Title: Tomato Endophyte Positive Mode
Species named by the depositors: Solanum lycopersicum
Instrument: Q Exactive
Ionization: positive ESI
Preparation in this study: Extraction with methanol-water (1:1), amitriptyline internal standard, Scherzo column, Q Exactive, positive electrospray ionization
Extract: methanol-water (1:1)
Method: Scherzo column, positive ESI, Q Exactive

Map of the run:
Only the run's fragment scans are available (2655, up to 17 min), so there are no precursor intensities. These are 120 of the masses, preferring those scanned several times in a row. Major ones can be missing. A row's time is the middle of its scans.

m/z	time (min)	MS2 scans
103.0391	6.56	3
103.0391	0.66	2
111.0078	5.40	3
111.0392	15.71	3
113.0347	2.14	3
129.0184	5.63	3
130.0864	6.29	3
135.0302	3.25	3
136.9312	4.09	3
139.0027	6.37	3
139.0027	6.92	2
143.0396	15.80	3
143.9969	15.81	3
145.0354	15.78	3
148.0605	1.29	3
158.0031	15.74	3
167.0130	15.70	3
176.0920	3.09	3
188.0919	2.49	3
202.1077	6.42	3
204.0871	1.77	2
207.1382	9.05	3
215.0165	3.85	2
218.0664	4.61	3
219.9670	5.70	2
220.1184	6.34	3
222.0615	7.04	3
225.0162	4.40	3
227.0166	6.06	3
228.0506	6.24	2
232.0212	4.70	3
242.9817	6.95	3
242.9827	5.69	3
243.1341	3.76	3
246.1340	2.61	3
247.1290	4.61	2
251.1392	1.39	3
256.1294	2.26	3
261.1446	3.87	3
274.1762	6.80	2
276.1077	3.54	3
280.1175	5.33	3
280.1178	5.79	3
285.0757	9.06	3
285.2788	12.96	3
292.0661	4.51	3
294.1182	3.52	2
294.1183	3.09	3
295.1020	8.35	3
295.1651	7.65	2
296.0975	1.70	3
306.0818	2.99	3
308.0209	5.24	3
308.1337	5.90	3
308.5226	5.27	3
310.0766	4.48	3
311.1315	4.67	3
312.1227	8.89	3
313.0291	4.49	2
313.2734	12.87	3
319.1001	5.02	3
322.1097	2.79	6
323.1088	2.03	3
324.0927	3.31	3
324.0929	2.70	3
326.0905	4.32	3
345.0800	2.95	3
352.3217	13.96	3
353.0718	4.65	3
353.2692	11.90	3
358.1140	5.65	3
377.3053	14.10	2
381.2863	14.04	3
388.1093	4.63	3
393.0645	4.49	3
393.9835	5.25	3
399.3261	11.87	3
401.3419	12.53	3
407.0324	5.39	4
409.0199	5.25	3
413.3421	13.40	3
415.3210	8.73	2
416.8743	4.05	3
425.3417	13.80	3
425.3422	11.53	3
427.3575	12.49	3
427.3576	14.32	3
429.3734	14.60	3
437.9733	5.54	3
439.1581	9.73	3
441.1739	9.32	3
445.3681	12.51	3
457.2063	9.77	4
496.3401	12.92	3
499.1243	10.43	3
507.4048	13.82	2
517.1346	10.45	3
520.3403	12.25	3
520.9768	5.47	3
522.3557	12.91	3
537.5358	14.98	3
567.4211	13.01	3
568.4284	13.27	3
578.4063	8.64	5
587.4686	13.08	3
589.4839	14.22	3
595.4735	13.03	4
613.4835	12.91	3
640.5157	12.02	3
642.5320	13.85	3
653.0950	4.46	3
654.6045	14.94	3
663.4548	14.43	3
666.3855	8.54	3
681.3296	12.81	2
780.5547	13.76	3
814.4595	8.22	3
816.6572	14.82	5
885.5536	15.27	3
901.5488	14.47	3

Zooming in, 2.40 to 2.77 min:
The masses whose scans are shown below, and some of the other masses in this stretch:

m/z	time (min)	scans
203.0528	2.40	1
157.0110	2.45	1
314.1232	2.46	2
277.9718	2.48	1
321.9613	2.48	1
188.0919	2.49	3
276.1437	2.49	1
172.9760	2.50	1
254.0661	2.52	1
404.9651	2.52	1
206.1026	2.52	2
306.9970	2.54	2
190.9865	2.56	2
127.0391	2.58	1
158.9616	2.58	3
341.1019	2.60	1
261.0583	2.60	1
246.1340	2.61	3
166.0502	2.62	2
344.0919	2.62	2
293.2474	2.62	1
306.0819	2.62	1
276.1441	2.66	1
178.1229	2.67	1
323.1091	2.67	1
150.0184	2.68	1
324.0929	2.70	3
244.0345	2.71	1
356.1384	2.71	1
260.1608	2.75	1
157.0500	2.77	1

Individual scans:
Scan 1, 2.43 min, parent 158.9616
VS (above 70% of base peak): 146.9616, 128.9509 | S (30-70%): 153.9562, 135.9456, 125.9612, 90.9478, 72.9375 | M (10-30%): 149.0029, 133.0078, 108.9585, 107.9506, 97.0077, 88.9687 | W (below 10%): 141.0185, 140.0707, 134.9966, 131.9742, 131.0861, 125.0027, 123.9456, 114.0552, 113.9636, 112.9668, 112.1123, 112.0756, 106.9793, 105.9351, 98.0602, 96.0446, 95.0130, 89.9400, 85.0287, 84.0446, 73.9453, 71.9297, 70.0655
Reads as salt cluster ion. (p = 0.80)

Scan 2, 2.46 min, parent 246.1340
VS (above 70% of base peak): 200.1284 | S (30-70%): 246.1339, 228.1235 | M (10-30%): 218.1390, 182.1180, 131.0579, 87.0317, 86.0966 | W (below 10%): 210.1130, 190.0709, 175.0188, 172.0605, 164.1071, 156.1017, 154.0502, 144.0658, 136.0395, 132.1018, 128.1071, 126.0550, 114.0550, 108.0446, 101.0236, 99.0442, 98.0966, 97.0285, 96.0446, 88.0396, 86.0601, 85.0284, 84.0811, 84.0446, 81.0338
Ion formula C11H20NO5+; adduct and structure open. (p = 1.00).
Peak formulas, by exact mass:
  84.0811: C5H10N+
  85.0284: C4H5O2+
  86.0966: C5H12N+
  88.0396: C3H6NO2+
  98.0966: C6H12N+
  108.0446: C6H6NO+
  114.0550: C5H8NO2+
  128.1071: C7H14NO+
  182.1180: C10H16NO2+ (CH2O2 + H2O lost)
  200.1284: C10H18NO3+ (CH2O2 lost)
  218.1390: C10H20NO4+ (CO lost)
  228.1235: C11H18NO4+ (H2O lost)
  246.1339: precursor

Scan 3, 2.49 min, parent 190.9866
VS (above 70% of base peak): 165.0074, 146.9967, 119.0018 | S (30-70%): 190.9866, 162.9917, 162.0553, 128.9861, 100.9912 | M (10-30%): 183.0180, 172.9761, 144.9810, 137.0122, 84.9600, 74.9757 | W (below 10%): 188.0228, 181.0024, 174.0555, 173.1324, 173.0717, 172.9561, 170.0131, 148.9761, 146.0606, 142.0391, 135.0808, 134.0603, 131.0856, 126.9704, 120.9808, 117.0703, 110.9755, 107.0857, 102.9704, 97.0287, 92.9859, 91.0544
Probably not a sample metabolite as such: calcium adduct ion, CaC4H7O6+. (p = 0.96)

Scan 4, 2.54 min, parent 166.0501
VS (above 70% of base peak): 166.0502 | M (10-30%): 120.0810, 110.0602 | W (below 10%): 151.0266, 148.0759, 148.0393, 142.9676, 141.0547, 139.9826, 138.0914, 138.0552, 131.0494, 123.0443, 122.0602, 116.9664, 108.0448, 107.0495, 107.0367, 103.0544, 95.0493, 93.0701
C8H8NO3+; most likely C8H7NO3 as [M+H]+. No structure assigned. (p = 0.87).
Structure candidates for C8H7NO3 [M+H]+, most likely first:
  0.45 Coixol, COc1ccc2nc(O)oc2c1
  0.11 5-methoxy-3H-1,3-benzoxazol-2-one, COc1ccc2oc(=O)[nH]c2c1
  0.44 something else
Peak formulas, by exact mass:
  95.0493: C6H7O+ (C2HNO2 lost)
  108.0448: C6H6NO+ (C2H2O2 lost)
  110.0602: C6H8NO+ (C2O2 lost)
  122.0602: C7H8NO+ (CO2 lost)
  123.0443: C7H7O2+ (HNCO lost)
  138.0552: C7H8NO2+ (CO lost)
  148.0393: C8H6NO2+ (H2O lost)
  151.0266: C7H5NO3+•
  166.0502: precursor

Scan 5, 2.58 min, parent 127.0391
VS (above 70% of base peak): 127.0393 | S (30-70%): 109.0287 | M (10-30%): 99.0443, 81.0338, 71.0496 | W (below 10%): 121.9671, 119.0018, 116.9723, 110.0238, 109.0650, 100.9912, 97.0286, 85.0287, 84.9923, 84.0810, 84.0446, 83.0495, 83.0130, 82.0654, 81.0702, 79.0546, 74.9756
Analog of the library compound (Cc1cc(O)c(C)o1); mass difference +13.9793, +O -H2. Likely C6H6O3, observed as [M+H]+. The link is tentative.
Peak formulas, by exact mass:
  71.0496: C4H7O+ (C2O2 lost)
  81.0338: C5H5O+ (CH2O2 lost)
  83.0130: C4H3O2+ (C2H4O lost)
  84.9923: C3HO3+ (C3H6 lost)
  85.0287: C4H5O2+ (C2H2O lost)
  99.0443: C5H7O2+ (CO lost)
  109.0287: C6H5O2+ (H2O lost)
  127.0393: precursor

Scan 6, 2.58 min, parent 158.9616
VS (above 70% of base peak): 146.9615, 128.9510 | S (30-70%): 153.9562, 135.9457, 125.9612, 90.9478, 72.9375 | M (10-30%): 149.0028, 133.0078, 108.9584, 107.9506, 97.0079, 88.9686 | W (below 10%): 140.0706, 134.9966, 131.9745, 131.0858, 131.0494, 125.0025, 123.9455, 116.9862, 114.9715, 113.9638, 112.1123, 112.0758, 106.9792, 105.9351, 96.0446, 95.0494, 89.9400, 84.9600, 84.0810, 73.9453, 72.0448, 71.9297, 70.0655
Reads as salt cluster ion. (p = 0.80)

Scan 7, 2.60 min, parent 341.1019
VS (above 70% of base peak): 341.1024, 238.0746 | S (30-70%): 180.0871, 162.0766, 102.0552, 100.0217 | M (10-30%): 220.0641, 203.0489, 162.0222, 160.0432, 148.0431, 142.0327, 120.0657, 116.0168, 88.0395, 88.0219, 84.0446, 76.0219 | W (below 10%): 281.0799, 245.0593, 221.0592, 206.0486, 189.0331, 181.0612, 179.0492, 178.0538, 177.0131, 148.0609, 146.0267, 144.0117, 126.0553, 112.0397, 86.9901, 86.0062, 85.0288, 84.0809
C11H21N2O8S+; most likely C11H20N2O8S as [M+H]+. No structure assigned. (p = 0.99).
Structure candidates for C11H20N2O8S [M+H]+, most likely first:
  0.09 O=C(O)CNC(=O)C(CS)NCC(=O)C(O)C(O)C(O)CO (in silico)
  0.04 O=C(O)CNC(=O)C1CSC(C(O)C(O)C(O)C(O)CO)N1 (in silico)
  0.87 something else
Peak formulas, by exact mass:
  76.0219: C2H6NS+
  84.0446: C4H6NO+
  86.0062: C3H4NS+
  88.0219: C3H6NS+
  88.0395: C3H6NO2+
  100.0217: C4H6NS+
  102.0552: C4H8NO2+
  116.0168: C4H6NOS+
  120.0657: C4H10NO3+
  142.0327: C6H8NOS+
  148.0431: C5H10NO2S+
  160.0432: C6H10NO2S+
  162.0222: C5H8NO3S+
  162.0766: C6H12NO4+
  178.0538: C6H12NO3S+
  179.0492: C5H11N2O3S+
  180.0871: C6H14NO5+
  203.0489: C7H11N2O3S+
  220.0641: C8H14NO4S+
  221.0592: C7H13N2O4S+
  238.0746: C8H16NO5S+
  281.0799: C9H17N2O6S+ (C2H4O2 lost)
  341.1024: precursor

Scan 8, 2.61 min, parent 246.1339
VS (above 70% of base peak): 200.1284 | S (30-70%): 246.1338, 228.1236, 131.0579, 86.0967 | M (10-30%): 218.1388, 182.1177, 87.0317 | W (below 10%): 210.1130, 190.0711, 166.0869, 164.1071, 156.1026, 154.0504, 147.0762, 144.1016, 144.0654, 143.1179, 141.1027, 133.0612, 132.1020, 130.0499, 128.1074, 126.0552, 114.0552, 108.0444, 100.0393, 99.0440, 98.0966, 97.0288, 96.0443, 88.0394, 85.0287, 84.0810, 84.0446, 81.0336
Ion formula C11H20NO5+; adduct and structure open. (p = 1.00).
Peak formulas, by exact mass:
  84.0446: C4H6NO+
  84.0810: C5H10N+
  85.0287: C4H5O2+
  86.0967: C5H12N+
  88.0394: C3H6NO2+
  98.0966: C6H12N+
  99.0440: C5H7O2+
  108.0444: C6H6NO+
  114.0552: C5H8NO2+
  126.0552: C6H8NO2+
  132.1020: C6H14NO2+
  182.1177: C10H16NO2+ (CH2O2 + H2O lost)
  190.0711: C7H12NO5+ (C4H8 lost)
  200.1284: C10H18NO3+ (CH2O2 lost)
  218.1388: C10H20NO4+ (CO lost)
  228.1236: C11H18NO4+ (H2O lost)
  246.1338: precursor

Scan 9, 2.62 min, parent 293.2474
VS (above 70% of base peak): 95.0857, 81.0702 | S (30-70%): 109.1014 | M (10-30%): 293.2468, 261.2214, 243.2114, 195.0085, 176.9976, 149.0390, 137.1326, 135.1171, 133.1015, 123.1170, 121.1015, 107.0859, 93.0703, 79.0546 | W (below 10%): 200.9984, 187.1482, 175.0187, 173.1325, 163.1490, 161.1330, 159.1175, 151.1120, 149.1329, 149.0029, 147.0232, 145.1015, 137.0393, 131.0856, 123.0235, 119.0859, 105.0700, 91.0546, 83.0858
C19H33O2+; most likely C19H32O2 as [M+H]+. No structure assigned. (p = 0.91). Class: Fatty Acyls.
Peak formulas, by exact mass:
  79.0546: C6H7+
  81.0702: C6H9+
  83.0858: C6H11+
  91.0546: C7H7+
  93.0703: C7H9+
  95.0857: C7H11+
  105.0700: C8H9+
  107.0859: C8H11+
  109.1014: C8H13+
  119.0859: C9H11+
  121.1015: C9H13+
  123.1170: C9H15+
  131.0856: C10H11+
  133.1015: C10H13+
  135.1171: C10H15+
  137.1326: C10H17+
  145.1015: C11H13+
  149.1329: C11H17+
  151.1120: C10H15O+
  159.1175: C12H15+
  161.1330: C12H17+
  163.1490: C12H19+
  243.2114: C18H27+
  261.2214: C18H29O+ (CH4O lost)
  293.2468: precursor

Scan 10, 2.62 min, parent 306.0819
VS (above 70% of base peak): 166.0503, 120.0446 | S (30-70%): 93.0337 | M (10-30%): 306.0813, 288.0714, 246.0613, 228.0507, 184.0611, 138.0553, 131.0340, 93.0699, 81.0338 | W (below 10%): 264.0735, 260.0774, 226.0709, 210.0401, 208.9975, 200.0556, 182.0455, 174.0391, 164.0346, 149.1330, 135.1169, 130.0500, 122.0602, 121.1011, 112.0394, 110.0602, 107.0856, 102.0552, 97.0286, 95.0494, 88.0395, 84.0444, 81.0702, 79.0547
Best ion formula, uncertain: C11H16NO9+. Another ion of the same compound would help confirm this. (p = 0.61).
Peak formulas, by exact mass:
  79.0547: C6H7+
  81.0338: C5H5O+
  81.0702: C6H9+
  84.0444: C4H6NO+
  88.0395: C3H6NO2+
  93.0337: C6H5O+
  93.0699: C7H9+
  95.0494: C6H7O+
  97.0286: C5H5O2+
  102.0552: C4H8NO2+
  107.0856: C8H11+
  110.0602: C6H8NO+
  120.0446: C7H6NO+
  121.1011: C9H13+
  130.0500: C5H8NO3+
  131.0340: C5H7O4+
  138.0553: C7H8NO2+
  164.0346: C8H6NO3+
  166.0503: C8H8NO3+
  174.0391: C6H8NO5+
  182.0455: C8H8NO4+
  184.0611: C8H10NO4+
  200.0556: C8H10NO5+
  210.0401: C9H8NO5+
  226.0709: C10H12NO5+ (CH4O4 lost)
  228.0507: C9H10NO6+ (C2H6O3 lost)
  246.0613: C9H12NO7+ (C2H4O2 lost)
  260.0774: C10H14NO7+ (CH2O2 lost)
  288.0714: C11H14NO8+ (H2O lost)
  306.0813: precursor

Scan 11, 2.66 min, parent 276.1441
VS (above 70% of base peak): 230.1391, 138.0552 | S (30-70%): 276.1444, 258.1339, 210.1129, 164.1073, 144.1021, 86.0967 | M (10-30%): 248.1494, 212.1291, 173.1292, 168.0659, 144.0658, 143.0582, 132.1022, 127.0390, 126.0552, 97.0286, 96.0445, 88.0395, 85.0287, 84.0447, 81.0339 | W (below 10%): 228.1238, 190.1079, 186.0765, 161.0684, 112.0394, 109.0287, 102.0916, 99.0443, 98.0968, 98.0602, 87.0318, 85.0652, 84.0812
Ion formula C12H22NO6+; adduct and structure open. (p = 1.00).
Structure candidates for C12H23NO7 [M+H-H2O]+, most likely first:
  0.24 CC(C)CC(NC(C=O)C(O)C(O)C(O)CO)C(=O)O
  0.06 CC(C)CC(NCC(=O)C(O)C(O)C(O)CO)C(=O)O
  0.70 something else
Peak formulas, by exact mass:
  81.0339: C5H5O+
  84.0447: C4H6NO+
  84.0812: C5H10N+
  85.0287: C4H5O2+
  85.0652: C5H9O+
  86.0967: C5H12N+
  88.0395: C3H6NO2+
  96.0445: C5H6NO+
  97.0286: C5H5O2+
  98.0602: C5H8NO+
  98.0968: C6H12N+
  99.0443: C5H7O2+
  102.0916: C5H12NO+
  109.0287: C6H5O2+
  112.0394: C5H6NO2+
  126.0552: C6H8NO2+
  127.0390: C6H7O3+
  132.1022: C6H14NO2+
  138.0552: C7H8NO2+
  144.0658: C6H10NO3+
  144.1021: C7H14NO2+
  164.1073: C10H14NO+
  186.0765: C8H12NO4+ (C4H10O2 lost)
  190.1079: C8H16NO4+ (C4H6O2 lost)
  210.1129: C11H16NO3+
  212.1291: C11H18NO3+ (CH2O2 + H2O lost)
  228.1238: C11H18NO4+ (CH4O2 lost)
  230.1391: C11H20NO4+ (CH2O2 lost)
  248.1494: C11H22NO5+ (CO lost)
  258.1339: C12H20NO5+ (H2O lost)
  276.1444: precursor

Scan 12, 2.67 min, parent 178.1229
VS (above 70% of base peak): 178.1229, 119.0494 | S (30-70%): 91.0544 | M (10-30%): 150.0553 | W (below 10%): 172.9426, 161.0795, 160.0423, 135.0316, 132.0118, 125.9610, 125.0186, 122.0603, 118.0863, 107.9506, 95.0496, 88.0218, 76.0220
Ion formula C11H16NO+; adduct and structure open. (p = 1.00).
Structure candidates for C11H16NO [M]+, most likely first:
  0.12 [(E)-2-(4-hydroxyphenyl)ethenyl]-trimethylazanium, C[N+](C)(C)C=Cc1ccc(O)cc1
  0.10 trimethyl(phenacyl)azanium, C[N+](C)(C)CC(=O)c1ccccc1
  0.06 trimethyl-(4-methylbenzoyl)azanium, Cc1ccc(C(=O)[N+](C)(C)C)cc1
  0.05 (2-formylphenyl)methyl-trimethylazanium, C[N+](C)(C)Cc1ccccc1C=O
  0.67 something else
Peak formulas, by exact mass:
  91.0544: C7H7+ (C4H9NO lost)
  119.0494: C8H7O+ (C3H9N lost)
  178.1229: precursor

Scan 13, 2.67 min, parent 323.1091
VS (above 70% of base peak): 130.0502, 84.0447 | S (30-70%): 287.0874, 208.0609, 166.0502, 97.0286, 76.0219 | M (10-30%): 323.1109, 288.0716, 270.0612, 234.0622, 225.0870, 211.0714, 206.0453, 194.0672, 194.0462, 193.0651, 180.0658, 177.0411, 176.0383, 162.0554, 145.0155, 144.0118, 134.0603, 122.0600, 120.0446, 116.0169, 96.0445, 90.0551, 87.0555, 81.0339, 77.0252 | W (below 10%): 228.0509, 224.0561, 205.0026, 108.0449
Neutral losses: H2O + NH3 to 288.0716, 2 H2O to 287.0874, C5H7NO3 to 194.0672. Low-mass fragments fit 130.0502 C5H8NO3+, 108.0449 C6H6NO+, 97.0286 C5H5O2+, 96.0445 C5H6NO+, 90.0551 C3H8NO2+, 87.0555 C3H7N2O+, 84.0447 C4H6NO+, 81.0339 C5H5O+. Possible markers: 84.0447 (glutamate or glutamine fragment). Candidate ion formulas, none certain: C12H23N2O4S2+ 0.09.

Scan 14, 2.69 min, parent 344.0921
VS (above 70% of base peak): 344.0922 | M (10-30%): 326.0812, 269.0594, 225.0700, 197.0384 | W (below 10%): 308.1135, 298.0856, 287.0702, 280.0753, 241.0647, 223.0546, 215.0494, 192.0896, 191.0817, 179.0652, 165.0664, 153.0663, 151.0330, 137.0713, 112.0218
C13H18N3O6S+; most likely C13H17N3O6S as [M+H]+. No structure assigned. (p = 0.72).
Peak formulas, by exact mass:
  112.0218: C5H6NS+
  137.0713: C7H9N2O+
  151.0330: C7H7N2S+
  153.0663: C7H9N2O2+
  165.0664: C8H9N2O2+
  191.0817: C10H11N2O2+
  197.0384: C8H9N2O2S+
  215.0494: C8H11N2O3S+
  223.0546: C10H11N2O2S+
  225.0700: C10H13N2O2S+
  241.0647: C10H13N2O3S+
  269.0594: C11H13N2O4S+ (C2H5NO2 lost)
  280.0753: C12H14N3O3S+ (CH2O2 + H2O lost)
  298.0856: C12H16N3O4S+ (CH2O2 lost)
  326.0812: C13H16N3O5S+ (H2O lost)
  344.0922: precursor

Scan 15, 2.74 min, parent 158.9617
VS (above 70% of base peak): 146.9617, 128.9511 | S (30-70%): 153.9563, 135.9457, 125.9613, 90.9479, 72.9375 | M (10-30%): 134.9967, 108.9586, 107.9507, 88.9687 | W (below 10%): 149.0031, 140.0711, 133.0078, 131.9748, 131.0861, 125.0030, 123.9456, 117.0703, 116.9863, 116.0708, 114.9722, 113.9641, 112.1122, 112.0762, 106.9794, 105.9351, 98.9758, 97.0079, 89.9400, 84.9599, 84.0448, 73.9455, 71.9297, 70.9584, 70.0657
Reads as salt cluster ion. (p = 0.80)

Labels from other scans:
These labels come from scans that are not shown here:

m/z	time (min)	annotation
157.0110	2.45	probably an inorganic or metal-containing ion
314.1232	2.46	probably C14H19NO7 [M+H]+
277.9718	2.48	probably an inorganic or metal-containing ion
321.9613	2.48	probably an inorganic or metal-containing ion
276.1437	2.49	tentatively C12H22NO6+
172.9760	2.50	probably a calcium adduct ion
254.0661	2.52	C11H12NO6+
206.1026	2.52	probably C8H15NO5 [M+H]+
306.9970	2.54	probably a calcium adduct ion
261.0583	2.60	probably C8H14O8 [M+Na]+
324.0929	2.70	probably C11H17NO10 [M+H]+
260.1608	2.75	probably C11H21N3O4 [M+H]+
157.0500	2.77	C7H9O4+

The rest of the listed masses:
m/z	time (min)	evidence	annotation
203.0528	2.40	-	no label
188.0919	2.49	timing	probably [M+H-H2O]+ of the molecule that gives 206.1026 (C8H15NO5)
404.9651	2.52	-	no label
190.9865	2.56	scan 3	probably a calcium adduct ion
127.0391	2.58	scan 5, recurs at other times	probably C6H6O3 [M+H]+ (perhaps background, or a peak's tail)
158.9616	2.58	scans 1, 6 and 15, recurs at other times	probably a salt cluster ion (perhaps background, or a peak's tail)
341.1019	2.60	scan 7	probably C11H20N2O8S [M+H]+
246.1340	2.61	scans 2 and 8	C11H20NO5+
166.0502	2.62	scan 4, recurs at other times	probably C8H7NO3 [M+H]+ (perhaps background, or a peak's tail)
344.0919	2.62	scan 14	probably C13H17N3O6S [M+H]+
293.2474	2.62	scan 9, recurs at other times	probably C19H32O2 [M+H]+ (perhaps background, or a peak's tail)
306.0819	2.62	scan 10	tentatively C11H16NO9+
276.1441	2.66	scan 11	C12H22NO6+
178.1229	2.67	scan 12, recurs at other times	C11H16NO+ (perhaps background, or a peak's tail)
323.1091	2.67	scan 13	no label
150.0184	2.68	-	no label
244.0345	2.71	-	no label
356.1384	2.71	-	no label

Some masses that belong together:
- At 2.52 min, 2 masses probably come from one molecule, C8H15NO5: 206.1026 [M+H]+ and 188.0919 [M+H-H2O]+.